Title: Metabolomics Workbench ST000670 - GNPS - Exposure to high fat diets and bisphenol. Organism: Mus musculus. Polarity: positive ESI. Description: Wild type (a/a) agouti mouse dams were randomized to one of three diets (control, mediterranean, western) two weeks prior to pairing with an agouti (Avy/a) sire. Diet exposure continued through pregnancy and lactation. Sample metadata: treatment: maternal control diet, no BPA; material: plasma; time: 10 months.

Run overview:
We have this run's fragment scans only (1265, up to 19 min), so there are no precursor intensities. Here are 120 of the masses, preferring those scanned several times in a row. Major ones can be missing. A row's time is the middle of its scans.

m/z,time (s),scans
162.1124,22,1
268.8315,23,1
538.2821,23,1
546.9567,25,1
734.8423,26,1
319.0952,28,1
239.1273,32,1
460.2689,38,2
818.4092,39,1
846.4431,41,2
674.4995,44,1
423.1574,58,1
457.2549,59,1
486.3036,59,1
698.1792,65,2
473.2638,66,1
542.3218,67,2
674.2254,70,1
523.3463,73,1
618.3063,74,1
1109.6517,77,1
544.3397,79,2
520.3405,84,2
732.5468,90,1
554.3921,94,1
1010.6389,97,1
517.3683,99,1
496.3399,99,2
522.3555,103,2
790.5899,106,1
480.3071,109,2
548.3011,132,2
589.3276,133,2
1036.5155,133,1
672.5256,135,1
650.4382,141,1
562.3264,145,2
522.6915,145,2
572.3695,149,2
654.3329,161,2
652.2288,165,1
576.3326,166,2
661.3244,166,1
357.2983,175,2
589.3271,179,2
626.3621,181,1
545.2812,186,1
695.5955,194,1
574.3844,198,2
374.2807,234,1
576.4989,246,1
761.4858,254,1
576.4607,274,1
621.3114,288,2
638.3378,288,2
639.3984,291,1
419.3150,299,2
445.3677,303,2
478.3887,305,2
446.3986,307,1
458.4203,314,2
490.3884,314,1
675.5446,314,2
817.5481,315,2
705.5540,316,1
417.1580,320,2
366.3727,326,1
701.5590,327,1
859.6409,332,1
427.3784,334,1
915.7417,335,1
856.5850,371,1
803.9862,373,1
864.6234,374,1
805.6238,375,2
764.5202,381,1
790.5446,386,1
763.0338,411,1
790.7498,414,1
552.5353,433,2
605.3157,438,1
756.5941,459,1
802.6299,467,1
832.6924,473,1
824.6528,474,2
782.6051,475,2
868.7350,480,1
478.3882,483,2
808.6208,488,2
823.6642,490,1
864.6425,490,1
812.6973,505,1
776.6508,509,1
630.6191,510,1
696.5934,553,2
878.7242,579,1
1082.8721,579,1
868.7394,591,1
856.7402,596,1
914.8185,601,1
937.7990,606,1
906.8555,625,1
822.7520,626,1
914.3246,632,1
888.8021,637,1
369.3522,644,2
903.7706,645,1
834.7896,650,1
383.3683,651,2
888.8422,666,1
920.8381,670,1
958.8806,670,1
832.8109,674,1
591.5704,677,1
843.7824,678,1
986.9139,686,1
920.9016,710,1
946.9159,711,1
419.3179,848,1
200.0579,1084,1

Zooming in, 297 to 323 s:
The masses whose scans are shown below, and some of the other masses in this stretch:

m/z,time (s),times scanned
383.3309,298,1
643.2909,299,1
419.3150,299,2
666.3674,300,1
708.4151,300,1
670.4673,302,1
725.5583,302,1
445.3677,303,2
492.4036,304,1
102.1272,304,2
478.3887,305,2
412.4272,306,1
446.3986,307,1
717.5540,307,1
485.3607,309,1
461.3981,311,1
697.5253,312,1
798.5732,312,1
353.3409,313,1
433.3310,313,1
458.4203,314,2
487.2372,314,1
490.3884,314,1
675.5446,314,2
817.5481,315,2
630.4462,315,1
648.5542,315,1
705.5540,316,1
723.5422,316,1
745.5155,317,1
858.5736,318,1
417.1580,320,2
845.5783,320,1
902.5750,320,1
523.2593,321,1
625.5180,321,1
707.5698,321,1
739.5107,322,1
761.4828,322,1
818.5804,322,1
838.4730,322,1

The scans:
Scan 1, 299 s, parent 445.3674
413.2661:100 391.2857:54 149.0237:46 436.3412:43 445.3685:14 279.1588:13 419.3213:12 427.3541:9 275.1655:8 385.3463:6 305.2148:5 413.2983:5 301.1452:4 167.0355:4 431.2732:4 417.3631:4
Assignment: Ion formula C29H49O3+; adduct and structure open. A better scan would help confirm this. Much of the strong signal is not assigned to this ion.

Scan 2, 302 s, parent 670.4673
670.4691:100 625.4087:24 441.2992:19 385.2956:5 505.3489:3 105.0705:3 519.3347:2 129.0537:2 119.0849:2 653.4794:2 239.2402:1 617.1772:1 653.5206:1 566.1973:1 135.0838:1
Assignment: Mass differences fit C2H7N to 625.4087. Fragments with one fitting formula: 119.0849 C9H11+, 105.0705 C8H9+.

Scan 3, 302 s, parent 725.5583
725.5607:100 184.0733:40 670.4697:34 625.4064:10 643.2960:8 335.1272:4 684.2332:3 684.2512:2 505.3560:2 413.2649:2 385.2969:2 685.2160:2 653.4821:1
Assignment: Tentative composition C41H78N2O6P+. A better scan would help confirm this.

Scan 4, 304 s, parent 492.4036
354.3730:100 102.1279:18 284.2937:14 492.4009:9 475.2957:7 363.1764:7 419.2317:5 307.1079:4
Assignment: Tentative composition C30H54NO4+. A better scan would help confirm this. Confidence 0.89.
Peak assignments:
- 284.2937 C18H38NO+
- 354.3730 C23H48NO+ (loss of C7H6O3)
- 492.4009 C30H54NO4+ precursor

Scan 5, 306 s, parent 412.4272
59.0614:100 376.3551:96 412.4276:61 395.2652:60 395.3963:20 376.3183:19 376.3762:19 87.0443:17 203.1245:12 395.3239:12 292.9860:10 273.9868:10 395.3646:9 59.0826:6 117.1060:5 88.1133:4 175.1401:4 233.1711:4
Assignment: Fragments with one fitting formula: 87.0443 C4H7O2+, 59.0614 C2H7N2+.

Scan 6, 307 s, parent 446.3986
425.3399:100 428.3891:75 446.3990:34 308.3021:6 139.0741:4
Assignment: Tentative composition C29H52NO2+. A better scan would help confirm this.

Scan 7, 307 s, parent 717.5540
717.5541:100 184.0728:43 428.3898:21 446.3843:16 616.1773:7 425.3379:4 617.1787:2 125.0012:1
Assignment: Tentative composition C39H78N2O7P+. A better scan would help confirm this. Confidence 0.71.
Peak assignments:
- 184.0728 C5H15NO4P+
- 717.5541 C39H78N2O7P+ precursor

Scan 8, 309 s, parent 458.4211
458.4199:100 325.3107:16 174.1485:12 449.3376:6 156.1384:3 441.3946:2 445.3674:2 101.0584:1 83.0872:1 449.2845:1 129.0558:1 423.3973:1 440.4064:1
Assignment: Ion formula C27H56NO4+; adduct and structure open. Confidence 0.99.
Peak assignments:
- 156.1384 C9H18NO+
- 174.1485 C9H20NO2+
- 325.3107 C21H41O2+ (loss of C6H15NO2)
- 441.3946 C27H53O4+ (loss of NH3)
- 458.4199 C27H56NO4+ precursor

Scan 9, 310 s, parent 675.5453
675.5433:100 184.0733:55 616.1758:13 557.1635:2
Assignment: SM 32:1;O2, C37H75N2O6P, [M+H]+; sphingomyelin by its class-specific fragments. Only the total of carbons and double bonds is known.
Peak assignments:
- 184.0733 C5H15NO4P+
- 675.5433 C37H76N2O6P+ precursor

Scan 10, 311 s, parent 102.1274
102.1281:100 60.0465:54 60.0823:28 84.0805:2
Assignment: Tentative composition C6H16N+.

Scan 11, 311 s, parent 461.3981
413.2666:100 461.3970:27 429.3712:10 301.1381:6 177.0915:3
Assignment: Tentative composition C30H53O3+. A better scan would help confirm this. Much of the strong signal is not assigned to this ion.

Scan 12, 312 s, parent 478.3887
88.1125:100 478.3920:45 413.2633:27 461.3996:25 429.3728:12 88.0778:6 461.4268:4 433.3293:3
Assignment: Tentative composition C29H52NO4+. A better scan would help confirm this. Confidence 0.86.
Peak assignments:
- 88.1125 C5H14N+
- 478.3920 C29H52NO4+ precursor

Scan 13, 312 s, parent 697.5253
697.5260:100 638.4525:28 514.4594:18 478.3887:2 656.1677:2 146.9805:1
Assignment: Elutes with scan 9, and together they fit one molecule, C37H75N2O6P, as [M+H]+ there and [M+Na]+ here. Lipid SM 32:1;O2 (C37H75N2O6P, [M+Na]+); chains and positions are not fixed. Confidence 0.95.
Peak assignments:
- 638.4525 C34H66NNaO6P+ (loss of C3H9N)
- 697.5260 C37H75N2NaO6P+ precursor

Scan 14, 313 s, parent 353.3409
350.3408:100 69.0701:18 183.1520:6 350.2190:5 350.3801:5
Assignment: Tentative composition C23H45O2+. A better scan would help confirm this.

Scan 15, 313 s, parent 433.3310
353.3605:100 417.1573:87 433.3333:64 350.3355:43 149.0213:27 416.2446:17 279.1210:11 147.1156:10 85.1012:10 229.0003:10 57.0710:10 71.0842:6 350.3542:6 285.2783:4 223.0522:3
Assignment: Tentative composition C27H45O4+. A better scan would help confirm this. Much of the strong signal is not assigned to this ion.

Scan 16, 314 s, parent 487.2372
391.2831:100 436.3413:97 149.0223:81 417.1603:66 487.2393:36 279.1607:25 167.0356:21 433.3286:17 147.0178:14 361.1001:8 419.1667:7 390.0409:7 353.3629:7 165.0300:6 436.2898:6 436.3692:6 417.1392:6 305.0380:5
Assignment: Tentative composition C24H41O6P2+. A better scan would help confirm this.

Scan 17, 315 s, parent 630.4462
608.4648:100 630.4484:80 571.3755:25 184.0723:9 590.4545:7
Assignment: Tentative composition C32H66NNaO7P+.

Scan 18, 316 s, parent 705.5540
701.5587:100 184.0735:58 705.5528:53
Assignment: Tentative composition C38H78N2O7P+.

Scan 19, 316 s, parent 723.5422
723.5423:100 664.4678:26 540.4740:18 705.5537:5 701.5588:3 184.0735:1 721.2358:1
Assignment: Likely formula C39H77N2O6P ([M+Na]+, ion C39H77N2NaO6P+). Confidence 0.83. Class: Sphingolipids.
Peak assignments:
- 540.4740 C34H63NNaO2+ (loss of C5H14NO4P)
- 664.4678 C36H68NNaO6P+ (loss of C3H9N)
- 723.5423 C39H77N2NaO6P+ precursor

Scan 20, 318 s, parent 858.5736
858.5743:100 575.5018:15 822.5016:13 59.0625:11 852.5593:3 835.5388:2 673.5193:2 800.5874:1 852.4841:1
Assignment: Tentative composition C50H76N5O7+. This ion alone may not settle the call.

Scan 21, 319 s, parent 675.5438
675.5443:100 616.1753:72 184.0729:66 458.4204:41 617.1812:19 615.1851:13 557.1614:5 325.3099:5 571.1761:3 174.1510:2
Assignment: [M+H]+ of SM 32:1;O2, C37H75N2O6P (rule-based lipid annotation).
Peak assignments:
- 184.0729 C5H15NO4P+
- 325.3099 C21H41O2+
- 675.5443 C37H76N2O6P+ precursor

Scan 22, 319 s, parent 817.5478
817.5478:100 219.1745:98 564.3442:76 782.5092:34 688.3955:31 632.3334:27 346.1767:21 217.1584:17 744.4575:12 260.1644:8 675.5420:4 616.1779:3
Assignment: Likely formula C48H69N3O7 ([M+NH4]+, ion C48H73N4O7+). Confidence 0.74.
Chance of each structure for C48H69N3O7 [M+NH4]+:
- CC(C)(C)c1cc(Cn2c(=O)n(Cc3cc(C(C)(C)C)c(O)c(C(C)(C)C)c3)c(=O)n(C(O)c3cc(C(C)(C)C)c(O)c(C(C)(C)C)c3)c2=O)cc(C(C)(C)C)c1O (in silico), p=0.12
- CC(C)(C)c1cc(Cn2c(=O)n(Cc3cc(C(C)(C)C)c(O)c(C(C)(C)C)c3)c(=O)n(Cc3cc(C(C)(C)C)c(O)c(C(C)(C)CO)c3)c2=O)cc(C(C)(C)C)c1O (in silico), p=0.04
- none of these, p=0.84
Peak assignments:
- 217.1584 C15H21O+
- 219.1745 C15H23O+
- 260.1644 C16H22NO2+
- 346.1767 C18H24N3O4+
- 564.3442 C33H46N3O5+
- 632.3334 C36H46N3O7+ (loss of C12H27N)
- 688.3955 C40H54N3O7+ (loss of C8H19N)
- 744.4575 C44H62N3O7+ (loss of C4H11N)
- 782.5092 C48H68N3O6+ (loss of H2O + NH3)
- 817.5478 C48H73N4O7+ precursor

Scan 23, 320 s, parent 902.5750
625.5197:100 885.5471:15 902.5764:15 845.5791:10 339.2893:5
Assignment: Likely formula C47H81O13P ([M+NH4]+, ion C47H85NO13P+). Confidence 1.00. Class: Glycerophospholipids.
Peak assignments:
- 339.2893 C21H39O3+
- 885.5471 C47H82O13P+ (loss of NH3)
- 902.5764 C47H85NO13P+ precursor

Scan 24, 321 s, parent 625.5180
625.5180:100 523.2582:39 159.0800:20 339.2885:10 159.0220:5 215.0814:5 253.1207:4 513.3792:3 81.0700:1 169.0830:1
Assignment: Likely siloxane background ion. A better scan would help confirm this. Confidence 0.93.

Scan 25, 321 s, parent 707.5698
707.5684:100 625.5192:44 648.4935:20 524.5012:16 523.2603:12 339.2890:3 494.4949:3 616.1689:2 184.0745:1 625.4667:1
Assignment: Likely siloxane background ion. A better scan would help confirm this. Confidence 0.93.

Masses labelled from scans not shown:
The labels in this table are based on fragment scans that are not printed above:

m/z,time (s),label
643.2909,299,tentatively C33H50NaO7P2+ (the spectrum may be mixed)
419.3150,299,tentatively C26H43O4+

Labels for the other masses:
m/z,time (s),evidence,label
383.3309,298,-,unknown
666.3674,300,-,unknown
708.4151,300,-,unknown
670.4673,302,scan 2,unknown
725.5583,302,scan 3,tentatively C41H78N2O6P+
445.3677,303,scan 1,probably C29H49O3+ (the spectrum may be mixed)
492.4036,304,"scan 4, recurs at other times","tentatively C30H54NO4+ (perhaps background, or a peak's tail)"
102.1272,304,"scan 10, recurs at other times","tentatively C6H16N+ (perhaps background, or a peak's tail)"
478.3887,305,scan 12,tentatively C29H52NO4+
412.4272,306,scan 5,unknown
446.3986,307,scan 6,tentatively C29H52NO2+
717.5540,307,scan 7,tentatively C39H78N2O7P+
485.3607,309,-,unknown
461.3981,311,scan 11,tentatively C30H53O3+ (the spectrum may be mixed)
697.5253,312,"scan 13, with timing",probably [M+Na]+ of the molecule that gives 675.5446 (SM 32:1;O2)
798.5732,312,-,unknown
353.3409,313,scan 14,tentatively C23H45O2+
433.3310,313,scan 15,tentatively C27H45O4+ (the spectrum may be mixed)
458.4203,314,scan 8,C27H56NO4+
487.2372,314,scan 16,tentatively C24H41O6P2+
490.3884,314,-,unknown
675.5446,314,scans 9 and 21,"SM 32:1;O2, C37H75N2O6P [M+H]+"
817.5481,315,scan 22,probably C48H69N3O7 [M+NH4]+
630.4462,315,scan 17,tentatively C32H66NNaO7P+
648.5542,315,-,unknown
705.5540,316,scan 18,tentatively C38H78N2O7P+
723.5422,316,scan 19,probably C39H77N2O6P [M+Na]+
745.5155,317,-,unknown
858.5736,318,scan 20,tentatively C50H76N5O7+
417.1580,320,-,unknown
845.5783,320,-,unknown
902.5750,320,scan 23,probably C47H81O13P [M+NH4]+
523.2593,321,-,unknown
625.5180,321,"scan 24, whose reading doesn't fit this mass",unknown
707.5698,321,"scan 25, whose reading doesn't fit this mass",unknown
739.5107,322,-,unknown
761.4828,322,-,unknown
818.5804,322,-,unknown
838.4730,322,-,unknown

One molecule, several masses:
- At 314 s, 2 masses probably come from one molecule, SM 32:1;O2 (C37H75N2O6P): 675.5446 [M+H]+ and 697.5253 [M+Na]+.